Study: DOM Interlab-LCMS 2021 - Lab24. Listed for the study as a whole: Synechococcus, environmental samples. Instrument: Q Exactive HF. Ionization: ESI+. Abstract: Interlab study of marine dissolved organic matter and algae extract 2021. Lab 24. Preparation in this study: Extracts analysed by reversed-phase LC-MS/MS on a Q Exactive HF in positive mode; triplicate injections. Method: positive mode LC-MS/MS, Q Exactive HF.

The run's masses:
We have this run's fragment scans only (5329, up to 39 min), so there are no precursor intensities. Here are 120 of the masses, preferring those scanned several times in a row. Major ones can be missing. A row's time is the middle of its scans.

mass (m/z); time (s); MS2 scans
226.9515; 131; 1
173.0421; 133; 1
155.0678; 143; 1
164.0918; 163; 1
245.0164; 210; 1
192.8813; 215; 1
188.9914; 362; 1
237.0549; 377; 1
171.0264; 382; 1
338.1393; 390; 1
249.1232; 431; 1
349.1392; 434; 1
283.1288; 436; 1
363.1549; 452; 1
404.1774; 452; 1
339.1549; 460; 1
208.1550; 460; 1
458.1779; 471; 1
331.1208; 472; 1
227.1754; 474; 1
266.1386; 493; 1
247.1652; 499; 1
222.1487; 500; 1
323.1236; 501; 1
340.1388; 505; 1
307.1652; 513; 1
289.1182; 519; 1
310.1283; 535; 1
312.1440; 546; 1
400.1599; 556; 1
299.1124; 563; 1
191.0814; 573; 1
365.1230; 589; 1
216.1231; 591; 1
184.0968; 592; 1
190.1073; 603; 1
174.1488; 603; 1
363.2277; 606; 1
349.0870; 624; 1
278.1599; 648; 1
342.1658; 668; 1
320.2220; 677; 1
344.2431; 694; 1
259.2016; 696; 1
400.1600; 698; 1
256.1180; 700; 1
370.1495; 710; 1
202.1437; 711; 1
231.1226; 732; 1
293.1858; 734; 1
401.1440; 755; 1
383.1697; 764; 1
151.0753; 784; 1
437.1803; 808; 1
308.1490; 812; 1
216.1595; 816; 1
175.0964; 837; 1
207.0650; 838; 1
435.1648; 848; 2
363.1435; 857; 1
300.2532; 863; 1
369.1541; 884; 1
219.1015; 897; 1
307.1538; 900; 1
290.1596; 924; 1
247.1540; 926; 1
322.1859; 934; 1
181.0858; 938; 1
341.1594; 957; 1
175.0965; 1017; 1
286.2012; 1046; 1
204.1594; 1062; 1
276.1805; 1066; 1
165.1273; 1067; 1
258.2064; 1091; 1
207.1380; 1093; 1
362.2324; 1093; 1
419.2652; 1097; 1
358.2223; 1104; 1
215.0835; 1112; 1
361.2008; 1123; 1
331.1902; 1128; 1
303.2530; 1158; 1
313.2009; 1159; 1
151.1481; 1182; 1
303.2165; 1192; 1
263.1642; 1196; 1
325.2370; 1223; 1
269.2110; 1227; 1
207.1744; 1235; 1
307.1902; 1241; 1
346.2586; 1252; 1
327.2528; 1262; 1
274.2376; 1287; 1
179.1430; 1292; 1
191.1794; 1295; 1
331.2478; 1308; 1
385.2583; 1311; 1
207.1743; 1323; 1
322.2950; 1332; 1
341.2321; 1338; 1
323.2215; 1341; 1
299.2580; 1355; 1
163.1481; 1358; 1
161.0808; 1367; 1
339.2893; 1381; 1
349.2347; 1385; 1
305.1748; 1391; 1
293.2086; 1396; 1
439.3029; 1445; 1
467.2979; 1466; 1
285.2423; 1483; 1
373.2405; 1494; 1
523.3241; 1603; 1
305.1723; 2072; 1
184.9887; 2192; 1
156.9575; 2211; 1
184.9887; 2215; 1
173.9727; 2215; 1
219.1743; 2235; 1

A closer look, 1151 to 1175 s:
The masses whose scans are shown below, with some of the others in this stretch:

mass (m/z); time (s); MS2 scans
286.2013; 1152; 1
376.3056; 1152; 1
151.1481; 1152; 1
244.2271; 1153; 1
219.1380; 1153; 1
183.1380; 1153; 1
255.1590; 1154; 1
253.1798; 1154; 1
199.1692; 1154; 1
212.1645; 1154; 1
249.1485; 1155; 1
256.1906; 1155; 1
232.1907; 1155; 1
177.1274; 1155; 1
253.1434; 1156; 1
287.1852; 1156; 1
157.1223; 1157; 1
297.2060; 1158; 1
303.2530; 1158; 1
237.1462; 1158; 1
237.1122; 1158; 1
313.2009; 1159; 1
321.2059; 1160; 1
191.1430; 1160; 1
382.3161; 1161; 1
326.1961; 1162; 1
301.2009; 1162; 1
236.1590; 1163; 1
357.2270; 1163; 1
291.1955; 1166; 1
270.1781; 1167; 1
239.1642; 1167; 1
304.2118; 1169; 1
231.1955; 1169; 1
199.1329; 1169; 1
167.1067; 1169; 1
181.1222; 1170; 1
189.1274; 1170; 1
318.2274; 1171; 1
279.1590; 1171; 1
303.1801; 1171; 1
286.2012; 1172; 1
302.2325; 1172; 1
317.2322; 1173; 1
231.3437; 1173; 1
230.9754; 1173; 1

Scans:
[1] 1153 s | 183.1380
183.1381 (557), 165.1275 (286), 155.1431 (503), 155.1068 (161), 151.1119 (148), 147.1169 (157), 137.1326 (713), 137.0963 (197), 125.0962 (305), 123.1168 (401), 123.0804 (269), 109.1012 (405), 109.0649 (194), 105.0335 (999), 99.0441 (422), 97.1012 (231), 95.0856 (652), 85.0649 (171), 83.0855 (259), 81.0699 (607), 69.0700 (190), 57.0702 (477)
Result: C11H19O2+; most likely C11H18O2 as [M+H]+. No structure assigned.
Fragment ions: 57.0702 C4H9+; 69.0700 C5H9+; 81.0699 C6H9+; 83.0855 C6H11+; 85.0649 C5H9O+ (C6H10O lost); 95.0856 C7H11+ (C4H8O2 lost); 97.1012 C7H13+ (C4H6O2 lost); 99.0441 C5H7O2+ (C6H12 lost); 109.0649 C7H9O+ (C4H10O lost); 109.1012 C8H13+ (C3H6O2 lost); 123.0804 C8H11O+ (C3H8O lost); 123.1168 C9H15+ (C2H4O2 lost); 125.0962 C8H13O+ (C3H6O lost); 137.0963 C9H13O+ (C2H6O lost); 137.1326 C10H17+ (CH2O2 lost); 147.1169 C11H15+ (2 H2O lost); 151.1119 C10H15O+ (CH4O lost); 155.1068 C9H15O2+ (C2H4 lost); 155.1431 C10H19O+ (CO lost); 165.1275 C11H17O+ (H2O lost); 183.1381 C11H19O2+ (precursor)

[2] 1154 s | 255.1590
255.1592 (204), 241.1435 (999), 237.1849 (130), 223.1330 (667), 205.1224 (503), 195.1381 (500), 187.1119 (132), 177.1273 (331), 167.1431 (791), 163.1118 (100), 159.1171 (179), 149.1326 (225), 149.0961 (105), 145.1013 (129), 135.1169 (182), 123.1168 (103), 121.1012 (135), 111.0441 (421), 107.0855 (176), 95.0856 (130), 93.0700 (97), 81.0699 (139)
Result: Ion formula C14H23O4+; adduct and structure open.
Fragment ions: 81.0699 C6H9+; 93.0700 C7H9+; 95.0856 C7H11+; 107.0855 C8H11+; 111.0441 C6H7O2+; 121.1012 C9H13+; 123.1168 C9H15+; 135.1169 C10H15+; 145.1013 C11H13+; 149.0961 C10H13O+; 149.1326 C11H17+; 159.1171 C12H15+; 163.1118 C11H15O+ (C3H8O3 lost); 167.1431 C11H19O+ (C3H4O3 lost); 177.1273 C12H17O+ (C2H6O3 lost); 187.1119 C13H15O+; 195.1381 C12H19O2+ (C2H4O2 lost); 205.1224 C13H17O2+; 223.1330 C13H19O3+ (CH4O lost); 241.1435 C13H21O4+ (CH2 lost); 255.1592 C14H23O4+ (precursor)

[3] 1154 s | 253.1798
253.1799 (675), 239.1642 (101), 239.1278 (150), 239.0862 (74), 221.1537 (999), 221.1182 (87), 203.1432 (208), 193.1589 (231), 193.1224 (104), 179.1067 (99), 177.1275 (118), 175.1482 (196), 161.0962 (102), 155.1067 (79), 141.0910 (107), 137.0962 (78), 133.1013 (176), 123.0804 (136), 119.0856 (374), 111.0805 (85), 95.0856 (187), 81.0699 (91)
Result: Ion formula C15H25O3+; adduct and structure open.
Fragment ions: 81.0699 C6H9+; 95.0856 C7H11+; 111.0805 C7H11O+; 119.0856 C9H11+; 123.0804 C8H11O+; 133.1013 C10H13+; 137.0962 C9H13O+; 141.0910 C8H13O2+; 155.1067 C9H15O2+ (C6H10O lost); 175.1482 C13H19+ (C2H6O3 lost); 177.1275 C12H17O+ (C3H8O2 lost); 179.1067 C11H15O2+ (C4H10O lost); 193.1224 C12H17O2+ (C3H8O lost); 193.1589 C13H21O+ (C2H4O2 lost); 203.1432 C14H19O+; 221.1537 C14H21O2+ (CH4O lost); 239.1642 C14H23O3+ (CH2 lost); 253.1799 C15H25O3+ (precursor)

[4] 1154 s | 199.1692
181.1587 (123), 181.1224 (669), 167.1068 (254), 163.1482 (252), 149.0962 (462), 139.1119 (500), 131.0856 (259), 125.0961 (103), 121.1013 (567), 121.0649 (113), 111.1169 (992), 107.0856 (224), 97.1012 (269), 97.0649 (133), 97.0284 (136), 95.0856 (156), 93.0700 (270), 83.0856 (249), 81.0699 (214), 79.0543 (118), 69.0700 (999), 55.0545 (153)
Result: C12H23O2+; most likely C12H22O2 as [M+H]+. No structure assigned.
Fragment ions: 55.0545 C4H7+; 69.0700 C5H9+; 79.0543 C6H7+; 81.0699 C6H9+; 83.0856 C6H11+; 93.0700 C7H9+; 95.0856 C7H11+; 97.0649 C6H9O+; 97.1012 C7H13+; 107.0856 C8H11+; 111.1169 C8H15+ (C4H8O2 lost); 121.1013 C9H13+; 125.0961 C8H13O+ (C4H10O lost); 139.1119 C9H15O+ (C3H8O lost); 163.1482 C12H19+ (2 H2O lost); 181.1587 C12H21O+ (H2O lost)

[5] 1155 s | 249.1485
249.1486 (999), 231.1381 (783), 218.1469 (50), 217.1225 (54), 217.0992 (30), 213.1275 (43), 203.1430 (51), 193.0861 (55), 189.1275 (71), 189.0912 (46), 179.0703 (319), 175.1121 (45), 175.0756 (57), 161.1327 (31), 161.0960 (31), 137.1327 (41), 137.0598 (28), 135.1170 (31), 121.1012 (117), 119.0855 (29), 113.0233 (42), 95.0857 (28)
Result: Ion formula C15H21O3+; adduct and structure open.
Fragment ions: 113.0233 C5H5O3+; 121.1012 C9H13+; 137.1327 C10H17+; 161.1327 C12H17+ (C3H4O3 lost); 175.0756 C11H11O2+ (C4H10O lost); 175.1121 C12H15O+ (C3H6O2 lost); 179.0703 C10H11O3+ (C5H10 lost); 189.0912 C12H13O2+ (C3H8O lost); 189.1275 C13H17O+ (C2H4O2 lost); 193.0861 C11H13O3+ (C4H8 lost); 203.1430 C14H19O+ (CH2O2 lost); 213.1275 C15H17O+ (2 H2O lost); 217.1225 C14H17O2+ (CH4O lost); 231.1381 C15H19O2+ (H2O lost); 249.1486 C15H21O3+ (precursor)

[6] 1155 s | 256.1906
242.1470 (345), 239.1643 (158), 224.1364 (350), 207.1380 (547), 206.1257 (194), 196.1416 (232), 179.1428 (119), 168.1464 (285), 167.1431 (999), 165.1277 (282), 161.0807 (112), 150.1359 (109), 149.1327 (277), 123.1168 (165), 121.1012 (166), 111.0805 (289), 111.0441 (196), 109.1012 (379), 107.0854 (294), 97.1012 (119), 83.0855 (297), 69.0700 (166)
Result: C14H26NO3+; most likely C14H22O3 as [M+NH4]+. No structure assigned.
Fragment ions: 69.0700 C5H9+; 83.0855 C6H11+; 97.1012 C7H13+; 107.0854 C8H11+; 109.1012 C8H13+; 111.0441 C6H7O2+; 111.0805 C7H11O+; 121.1012 C9H13+; 123.1168 C9H15+; 149.1327 C11H17+; 165.1277 C11H17O+ (C3H9NO2 lost); 167.1431 C11H19O+ (C3H7NO2 lost); 179.1428 C12H19O+ (C2H7NO2 lost); 207.1380 C13H19O2+; 239.1643 C14H23O3+ (NH3 lost)

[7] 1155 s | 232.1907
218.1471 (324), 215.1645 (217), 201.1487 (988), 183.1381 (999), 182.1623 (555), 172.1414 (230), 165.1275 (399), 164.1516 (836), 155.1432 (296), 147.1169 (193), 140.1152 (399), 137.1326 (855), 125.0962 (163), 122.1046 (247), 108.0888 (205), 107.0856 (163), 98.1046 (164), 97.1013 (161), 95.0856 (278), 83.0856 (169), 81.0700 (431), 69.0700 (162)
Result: C12H26NO3+; most likely C12H22O3 as [M+NH4]+. No structure assigned.
Fragment ions: 69.0700 C5H9+; 81.0700 C6H9+; 83.0856 C6H11+; 95.0856 C7H11+; 97.1013 C7H13+; 107.0856 C8H11+; 125.0962 C8H13O+; 137.1326 C10H17+; 147.1169 C11H15+; 155.1432 C10H19O+ (C2H7NO2 lost); 165.1275 C11H17O+; 183.1381 C11H19O2+; 201.1487 C11H21O3+ (CH5N lost); 215.1645 C12H23O3+ (NH3 lost)

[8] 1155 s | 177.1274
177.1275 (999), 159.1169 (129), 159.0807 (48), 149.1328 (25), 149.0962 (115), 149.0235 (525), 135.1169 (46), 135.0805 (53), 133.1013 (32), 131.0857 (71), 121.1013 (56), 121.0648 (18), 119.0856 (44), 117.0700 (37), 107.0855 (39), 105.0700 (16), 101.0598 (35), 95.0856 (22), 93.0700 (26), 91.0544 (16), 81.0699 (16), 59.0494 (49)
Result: Ion formula C12H17O+; adduct and structure open.

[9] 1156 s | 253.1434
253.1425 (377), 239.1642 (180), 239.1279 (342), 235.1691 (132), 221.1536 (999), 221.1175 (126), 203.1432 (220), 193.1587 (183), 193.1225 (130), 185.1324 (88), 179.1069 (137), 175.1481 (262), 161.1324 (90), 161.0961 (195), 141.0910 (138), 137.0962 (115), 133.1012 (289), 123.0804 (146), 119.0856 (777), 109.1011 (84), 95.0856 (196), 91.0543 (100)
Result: Ion formula C14H21O4+; adduct and structure open.
Fragment ions: 91.0543 C7H7+; 95.0856 C7H11+; 109.1011 C8H13+; 119.0856 C9H11+; 123.0804 C8H11O+; 133.1012 C10H13+; 137.0962 C9H13O+; 141.0910 C8H13O2+; 161.0961 C11H13O+ (C3H8O3 lost); 161.1324 C12H17+ (C2H4O4 lost); 175.1481 C13H19+ (CH2O4 lost); 179.1069 C11H15O2+ (C3H6O2 lost); 193.1225 C12H17O2+ (C2H4O2 lost); 221.1175 C13H17O3+ (CH4O lost); 239.1279 C13H19O4+ (CH2 lost); 253.1425 C14H21O4+ (precursor)

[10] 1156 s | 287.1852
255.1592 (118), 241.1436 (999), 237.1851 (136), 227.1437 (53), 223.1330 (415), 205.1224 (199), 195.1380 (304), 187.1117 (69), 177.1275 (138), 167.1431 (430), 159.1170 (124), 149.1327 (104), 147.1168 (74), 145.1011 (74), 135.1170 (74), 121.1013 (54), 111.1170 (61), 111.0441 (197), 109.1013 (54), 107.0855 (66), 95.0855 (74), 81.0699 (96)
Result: C15H27O5+; most likely C15H26O5 as [M+H]+. No structure assigned.
Fragment ions: 81.0699 C6H9+; 95.0855 C7H11+; 107.0855 C8H11+; 109.1013 C8H13+; 111.0441 C6H7O2+; 111.1170 C8H15+; 121.1013 C9H13+; 135.1170 C10H15+; 145.1011 C11H13+; 147.1168 C11H15+; 149.1327 C11H17+; 159.1170 C12H15+; 167.1431 C11H19O+; 177.1275 C12H17O+; 187.1117 C13H15O+; 195.1380 C12H19O2+ (C3H8O3 lost); 205.1224 C13H17O2+; 223.1330 C13H19O3+; 241.1436 C13H21O4+ (C2H6O lost); 255.1592 C14H23O4+ (CH4O lost)

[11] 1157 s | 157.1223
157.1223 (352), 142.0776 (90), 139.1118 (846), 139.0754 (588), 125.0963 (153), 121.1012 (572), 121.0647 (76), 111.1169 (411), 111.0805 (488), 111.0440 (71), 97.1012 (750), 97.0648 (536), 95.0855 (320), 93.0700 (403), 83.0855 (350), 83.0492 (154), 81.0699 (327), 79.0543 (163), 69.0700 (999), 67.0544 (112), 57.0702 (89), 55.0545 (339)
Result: Ion formula C9H17O2+; adduct and structure open. Class: Lactones.
Fragment ions: 55.0545 C4H7+; 57.0702 C4H9+; 67.0544 C5H7+ (C4H10O2 lost); 69.0700 C5H9+ (C4H8O2 lost); 79.0543 C6H7+; 81.0699 C6H9+ (C3H8O2 lost); 83.0492 C5H7O+ (C4H10O lost); 83.0855 C6H11+ (C3H6O2 lost); 93.0700 C7H9+; 95.0855 C7H11+ (C2H6O2 lost); 97.0648 C6H9O+ (C3H8O lost); 97.1012 C7H13+ (C2H4O2 lost); 111.0805 C7H11O+ (C2H6O lost); 111.1169 C8H15+ (CH2O2 lost); 121.1012 C9H13+ (2 H2O lost); 125.0963 C8H13O+ (CH4O lost); 139.1118 C9H15O+ (H2O lost); 157.1223 C9H17O2+ (precursor)

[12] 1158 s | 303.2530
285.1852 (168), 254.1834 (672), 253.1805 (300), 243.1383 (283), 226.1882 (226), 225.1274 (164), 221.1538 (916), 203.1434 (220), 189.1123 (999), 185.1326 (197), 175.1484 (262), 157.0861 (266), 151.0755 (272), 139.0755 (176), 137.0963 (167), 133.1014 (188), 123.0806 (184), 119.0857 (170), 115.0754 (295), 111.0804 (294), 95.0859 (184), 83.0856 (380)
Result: C17H35O4+; most likely C17H34O4 as [M+H]+. No structure assigned.

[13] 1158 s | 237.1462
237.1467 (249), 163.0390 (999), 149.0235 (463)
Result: Ion formula C12H22NaO3+; adduct and structure open. Another ion of the same compound would help confirm this. Some main peaks are unassigned, so the spectrum may be mixed.

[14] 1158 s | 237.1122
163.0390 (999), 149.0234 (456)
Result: Likely Butyl methyl phthalate, CCCCOC(=O)c1ccccc1C(=O)OC or a close isomer (C13H16O4, [M+H]+). Class: Benzene and substituted derivatives.
Fragment ions: 149.0234 C8H5O3+ (C5H12O lost); 163.0390 C9H7O3+ (C4H10O lost)

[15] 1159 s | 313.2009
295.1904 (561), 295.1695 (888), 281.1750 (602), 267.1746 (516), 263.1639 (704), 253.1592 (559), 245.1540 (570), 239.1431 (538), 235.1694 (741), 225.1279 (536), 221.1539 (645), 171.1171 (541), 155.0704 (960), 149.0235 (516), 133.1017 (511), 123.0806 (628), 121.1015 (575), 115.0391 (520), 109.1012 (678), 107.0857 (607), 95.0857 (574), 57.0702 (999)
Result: C17H29O5+; most likely C17H28O5 as [M+H]+. No structure assigned.
Fragment ions: 57.0702 C4H9+; 95.0857 C7H11+; 107.0857 C8H11+; 109.1012 C8H13+; 115.0391 C5H7O3+; 121.1015 C9H13+; 123.0806 C8H11O+; 133.1017 C10H13+; 149.0235 C8H5O3+; 155.0704 C8H11O3+; 171.1171 C13H15+; 221.1539 C14H21O2+ (C3H8O3 lost); 225.1279 C16H17O+; 235.1694 C15H23O2+ (C2H6O3 lost); 245.1540 C16H21O2+; 263.1639 C16H23O3+; 281.1750 C16H25O4+ (CH4O lost); 295.1904 C17H27O4+ (H2O lost)

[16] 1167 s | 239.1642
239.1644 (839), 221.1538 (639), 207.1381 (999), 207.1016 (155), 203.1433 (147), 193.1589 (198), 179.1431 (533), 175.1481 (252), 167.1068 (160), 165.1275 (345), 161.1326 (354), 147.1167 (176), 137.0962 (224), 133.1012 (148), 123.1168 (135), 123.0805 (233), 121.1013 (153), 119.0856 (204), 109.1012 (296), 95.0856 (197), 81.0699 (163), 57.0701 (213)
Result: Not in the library, but it fragments like Methyl jasmonate (CCC=CCC1C(=O)CCC1CC(=O)OC) offset by +14.0157 = +CH2. Ion C14H23O3+, neutral C14H22O3. Likely change: one more CH2 (methylated form or homolog). The formula is firmer than the structure.
Fragment ions: 57.0701 C4H9+; 81.0699 C6H9+; 95.0856 C7H11+; 109.1012 C8H13+; 119.0856 C9H11+; 121.1013 C9H13+; 123.0805 C8H11O+; 123.1168 C9H15+; 133.1012 C10H13+; 137.0962 C9H13O+; 147.1167 C11H15+ (C3H8O3 lost); 161.1326 C12H17+ (C2H6O3 lost); 165.1275 C11H17O+ (C3H6O2 lost); 175.1481 C13H19+ (CH2O2 + H2O lost); 179.1431 C12H19O+ (C2H4O2 lost); 203.1433 C14H19O+ (2 H2O lost); 207.1381 C13H19O2+ (CH4O lost); 221.1538 C14H21O2+ (H2O lost); 239.1644 C14H23O3+ (precursor)

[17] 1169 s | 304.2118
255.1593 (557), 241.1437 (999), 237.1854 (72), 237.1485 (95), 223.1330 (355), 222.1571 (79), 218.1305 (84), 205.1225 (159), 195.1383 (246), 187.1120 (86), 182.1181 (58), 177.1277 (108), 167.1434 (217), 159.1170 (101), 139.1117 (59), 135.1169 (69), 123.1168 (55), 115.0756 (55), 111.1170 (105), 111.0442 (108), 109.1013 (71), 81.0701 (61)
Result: Ion formula C15H30NO5+; adduct and structure open.
Fragment ions: 81.0701 C6H9+; 109.1013 C8H13+; 111.0442 C6H7O2+; 111.1170 C8H15+; 115.0756 C6H11O2+; 123.1168 C9H15+; 135.1169 C10H15+; 139.1117 C9H15O+; 159.1170 C12H15+; 167.1434 C11H19O+; 177.1277 C12H17O+; 187.1120 C13H15O+; 195.1383 C12H19O2+; 205.1225 C13H17O2+; 223.1330 C13H19O3+; 237.1485 C14H21O3+; 241.1437 C13H21O4+; 255.1593 C14H23O4+

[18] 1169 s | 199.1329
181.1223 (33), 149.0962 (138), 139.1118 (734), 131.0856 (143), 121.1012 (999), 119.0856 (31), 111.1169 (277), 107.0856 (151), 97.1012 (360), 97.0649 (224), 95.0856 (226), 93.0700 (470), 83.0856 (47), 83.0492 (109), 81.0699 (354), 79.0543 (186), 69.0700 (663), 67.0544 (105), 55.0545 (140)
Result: Ion formula C11H19O3+; adduct and structure open.
Fragment ions: 55.0545 C4H7+; 67.0544 C5H7+; 69.0700 C5H9+; 79.0543 C6H7+; 81.0699 C6H9+; 83.0492 C5H7O+; 83.0856 C6H11+; 93.0700 C7H9+; 95.0856 C7H11+; 97.0649 C6H9O+; 97.1012 C7H13+; 107.0856 C8H11+ (C3H8O3 lost); 111.1169 C8H15+ (C3H4O3 lost); 121.1012 C9H13+ (C2H6O3 lost); 131.0856 C10H11+; 139.1118 C9H15O+ (C2H4O2 lost); 149.0962 C10H13O+

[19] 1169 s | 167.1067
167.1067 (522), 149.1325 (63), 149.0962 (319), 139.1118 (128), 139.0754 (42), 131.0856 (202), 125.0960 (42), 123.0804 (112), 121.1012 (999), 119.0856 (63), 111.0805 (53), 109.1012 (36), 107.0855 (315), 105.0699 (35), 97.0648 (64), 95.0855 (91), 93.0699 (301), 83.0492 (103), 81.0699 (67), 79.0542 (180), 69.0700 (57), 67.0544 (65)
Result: Ion formula C10H15O2+; adduct and structure open.
Fragment ions: 67.0544 C5H7+; 69.0700 C5H9+ (C5H6O2 lost); 79.0542 C6H7+ (C4H8O2 lost); 81.0699 C6H9+ (C4H6O2 lost); 83.0492 C5H7O+ (C5H8O lost); 93.0699 C7H9+ (C3H6O2 lost); 95.0855 C7H11+ (C3H4O2 lost); 97.0648 C6H9O+ (C4H6O lost); 107.0855 C8H11+ (C2H4O2 lost); 111.0805 C7H11O+ (C3H4O lost); 119.0856 C9H11+ (CH4O2 lost); 121.1012 C9H13+ (CH2O2 lost); 123.0804 C8H11O+ (C2H4O lost); 125.0960 C8H13O+ (C2H2O lost); 131.0856 C10H11+ (2 H2O lost); 139.0754 C8H11O2+ (C2H4 lost); 139.1118 C9H15O+ (CO lost); 149.0962 C10H13O+ (H2O lost); 167.1067 C10H15O2+ (precursor)

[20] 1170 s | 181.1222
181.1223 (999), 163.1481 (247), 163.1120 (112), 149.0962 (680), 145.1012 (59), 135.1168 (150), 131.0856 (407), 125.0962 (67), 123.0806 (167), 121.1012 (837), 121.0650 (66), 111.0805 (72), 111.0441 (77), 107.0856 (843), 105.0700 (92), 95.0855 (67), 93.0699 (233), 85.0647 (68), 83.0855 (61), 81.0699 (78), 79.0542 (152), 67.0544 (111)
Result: Ion formula C11H17O2+; adduct and structure open.
Fragment ions: 67.0544 C5H7+; 79.0542 C6H7+; 81.0699 C6H9+; 83.0855 C6H11+ (C5H6O2 lost); 85.0647 C5H9O+ (C6H8O lost); 93.0699 C7H9+ (C4H8O2 lost); 95.0855 C7H11+ (C4H6O2 lost); 105.0700 C8H9+ (C3H8O2 lost); 107.0856 C8H11+ (C3H6O2 lost); 111.0441 C6H7O2+ (C5H10 lost); 111.0805 C7H11O+ (C4H6O lost); 121.0650 C8H9O+ (C3H8O lost); 121.1012 C9H13+ (C2H4O2 lost); 123.0806 C8H11O+ (C3H6O lost); 125.0962 C8H13O+ (C3H4O lost); 131.0856 C10H11+; 135.1168 C10H15+ (CH2O2 lost); 145.1012 C11H13+ (2 H2O lost); 149.0962 C10H13O+ (CH4O lost); 163.1120 C11H15O+ (H2O lost); 181.1223 C11H17O2+ (precursor)

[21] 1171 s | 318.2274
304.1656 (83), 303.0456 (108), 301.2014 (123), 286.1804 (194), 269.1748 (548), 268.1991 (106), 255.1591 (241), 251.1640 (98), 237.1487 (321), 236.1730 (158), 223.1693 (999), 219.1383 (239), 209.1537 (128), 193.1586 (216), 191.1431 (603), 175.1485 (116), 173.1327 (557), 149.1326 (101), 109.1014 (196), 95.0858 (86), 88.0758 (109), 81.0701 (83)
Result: Ion formula C16H32NO5+; adduct and structure open.
Fragment ions: 81.0701 C6H9+; 95.0858 C7H11+; 109.1014 C8H13+; 149.1326 C11H17+; 173.1327 C13H17+; 175.1485 C13H19+; 191.1431 C13H19O+; 193.1586 C13H21O+; 209.1537 C13H21O2+; 219.1383 C14H19O2+; 223.1693 C14H23O2+; 237.1487 C14H21O3+; 251.1640 C15H23O3+; 255.1591 C14H23O4+; 269.1748 C15H25O4+; 301.2014 C16H29O5+ (NH3 lost)

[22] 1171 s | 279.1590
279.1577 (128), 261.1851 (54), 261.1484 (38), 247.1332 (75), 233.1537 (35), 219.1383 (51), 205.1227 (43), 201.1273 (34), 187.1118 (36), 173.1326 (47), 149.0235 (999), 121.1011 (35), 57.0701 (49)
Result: C16H23O4+; most likely C16H22O4 as [M+H]+. No structure assigned. Class: Benzene and substituted derivatives.
Structure candidates for C16H22O4 [M+H]+, most likely first: 0.16 Dibutyl phthalate, CCCCOC(=O)c1ccccc1C(=O)OCCCC; 0.06 Diisobutyl phthalate, CC(C)COC(=O)c1ccccc1C(=O)OCC(C)C; 0.03 Octyl hydrogen phthalate, CCCCCCCCOC(=O)c1ccccc1C(=O)O; 0.75 other
Fragment ions: 57.0701 C4H9+; 149.0235 C8H5O3+; 173.1326 C13H17+; 205.1227 C13H17O2+ (C3H6O2 lost); 219.1383 C14H19O2+ (C2H4O2 lost); 247.1332 C15H19O3+ (CH4O lost); 279.1577 C16H23O4+ (precursor)

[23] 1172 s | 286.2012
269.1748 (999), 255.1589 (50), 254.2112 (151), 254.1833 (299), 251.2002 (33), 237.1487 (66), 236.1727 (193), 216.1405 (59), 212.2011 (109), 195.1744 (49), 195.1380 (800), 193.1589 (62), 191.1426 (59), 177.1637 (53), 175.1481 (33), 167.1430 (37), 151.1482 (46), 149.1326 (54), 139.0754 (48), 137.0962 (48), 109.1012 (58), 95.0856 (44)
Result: Ion formula C15H28NO4+; adduct and structure open.
Fragment ions: 95.0856 C7H11+; 109.1012 C8H13+; 137.0962 C9H13O+; 139.0754 C8H11O2+; 149.1326 C11H17+; 151.1482 C11H19+; 177.1637 C13H21+; 191.1426 C13H19O+; 193.1589 C13H21O+ (C2H7NO3 lost); 195.1380 C12H19O2+ (C3H9NO2 lost); 195.1744 C13H23O+ (C2H5NO3 lost); 212.2011 C13H26NO+ (C2H2O3 lost); 237.1487 C14H21O3+; 255.1589 C14H23O4+ (CH5N lost); 269.1748 C15H25O4+ (NH3 lost)

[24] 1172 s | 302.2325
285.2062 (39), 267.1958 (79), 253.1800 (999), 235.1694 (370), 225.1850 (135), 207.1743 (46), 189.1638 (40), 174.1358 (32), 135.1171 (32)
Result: Ion formula C16H32NO4+; adduct and structure open.
Fragment ions: 189.1638 C14H21+; 207.1743 C14H23O+; 225.1850 C14H25O2+ (C2H7NO2 lost); 235.1694 C15H23O2+; 253.1800 C15H25O3+; 267.1958 C16H27O3+ (H2O + NH3 lost)

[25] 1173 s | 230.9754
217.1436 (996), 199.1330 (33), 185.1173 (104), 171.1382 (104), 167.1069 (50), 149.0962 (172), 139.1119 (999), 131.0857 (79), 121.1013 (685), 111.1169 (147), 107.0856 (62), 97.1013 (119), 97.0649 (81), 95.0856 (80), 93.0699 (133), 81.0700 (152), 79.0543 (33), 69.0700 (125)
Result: No confident formula. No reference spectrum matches.

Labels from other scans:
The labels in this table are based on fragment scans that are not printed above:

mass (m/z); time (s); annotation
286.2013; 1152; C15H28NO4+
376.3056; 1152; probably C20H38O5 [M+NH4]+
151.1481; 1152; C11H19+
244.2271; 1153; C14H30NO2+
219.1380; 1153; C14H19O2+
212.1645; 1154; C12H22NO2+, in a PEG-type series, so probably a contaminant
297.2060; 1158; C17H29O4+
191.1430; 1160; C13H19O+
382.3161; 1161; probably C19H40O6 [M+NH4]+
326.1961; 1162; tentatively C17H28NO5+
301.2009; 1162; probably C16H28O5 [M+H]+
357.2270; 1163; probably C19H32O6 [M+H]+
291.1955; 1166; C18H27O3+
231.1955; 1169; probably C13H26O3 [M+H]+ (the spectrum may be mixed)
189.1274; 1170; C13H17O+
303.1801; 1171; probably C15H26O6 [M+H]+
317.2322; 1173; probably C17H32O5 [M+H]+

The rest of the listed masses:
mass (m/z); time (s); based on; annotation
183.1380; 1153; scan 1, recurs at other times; probably C11H18O2 [M+H]+ (perhaps background, or a peak's tail)
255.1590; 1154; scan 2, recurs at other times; C14H23O4+ (perhaps background, or a peak's tail)
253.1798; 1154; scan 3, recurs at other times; C15H25O3+ (perhaps background, or a peak's tail)
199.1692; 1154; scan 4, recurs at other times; probably C12H22O2 [M+H]+ (perhaps background, or a peak's tail)
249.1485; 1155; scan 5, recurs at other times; C15H21O3+ (perhaps background, or a peak's tail)
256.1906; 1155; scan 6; probably C14H22O3 [M+NH4]+, in a PEG-type series, so probably a contaminant
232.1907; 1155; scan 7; probably C12H22O3 [M+NH4]+
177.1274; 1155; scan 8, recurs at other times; probably C12H17O+ (perhaps background, or a peak's tail)
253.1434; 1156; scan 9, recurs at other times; C14H21O4+ (perhaps background, or a peak's tail)
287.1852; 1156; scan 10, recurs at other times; probably C15H26O5 [M+H]+ (perhaps background, or a peak's tail)
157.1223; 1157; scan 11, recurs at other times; C9H17O2+ (perhaps background, or a peak's tail)
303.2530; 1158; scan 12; probably C17H34O4 [M+H]+
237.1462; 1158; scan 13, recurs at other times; probably C12H22NaO3+ (the spectrum may be mixed) (perhaps background, or a peak's tail)
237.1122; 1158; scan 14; likely Butyl methyl phthalate or an isomer, C13H16O4 [M+H]+, usually a lab contaminant
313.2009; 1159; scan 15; probably C17H28O5 [M+H]+
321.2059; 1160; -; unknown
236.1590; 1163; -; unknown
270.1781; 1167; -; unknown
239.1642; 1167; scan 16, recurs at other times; C14H23O3+ (perhaps background, or a peak's tail)
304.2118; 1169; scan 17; C15H30NO5+
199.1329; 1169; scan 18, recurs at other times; C11H19O3+ (perhaps background, or a peak's tail)
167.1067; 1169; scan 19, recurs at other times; C10H15O2+ (perhaps background, or a peak's tail)
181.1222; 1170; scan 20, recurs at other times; C11H17O2+ (perhaps background, or a peak's tail)
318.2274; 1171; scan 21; C16H32NO5+
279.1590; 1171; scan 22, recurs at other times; probably C16H22O4 [M+H]+ (perhaps background, or a peak's tail)
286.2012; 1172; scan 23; C15H28NO4+
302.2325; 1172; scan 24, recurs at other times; C16H32NO4+ (perhaps background, or a peak's tail)
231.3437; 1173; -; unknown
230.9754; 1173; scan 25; unknown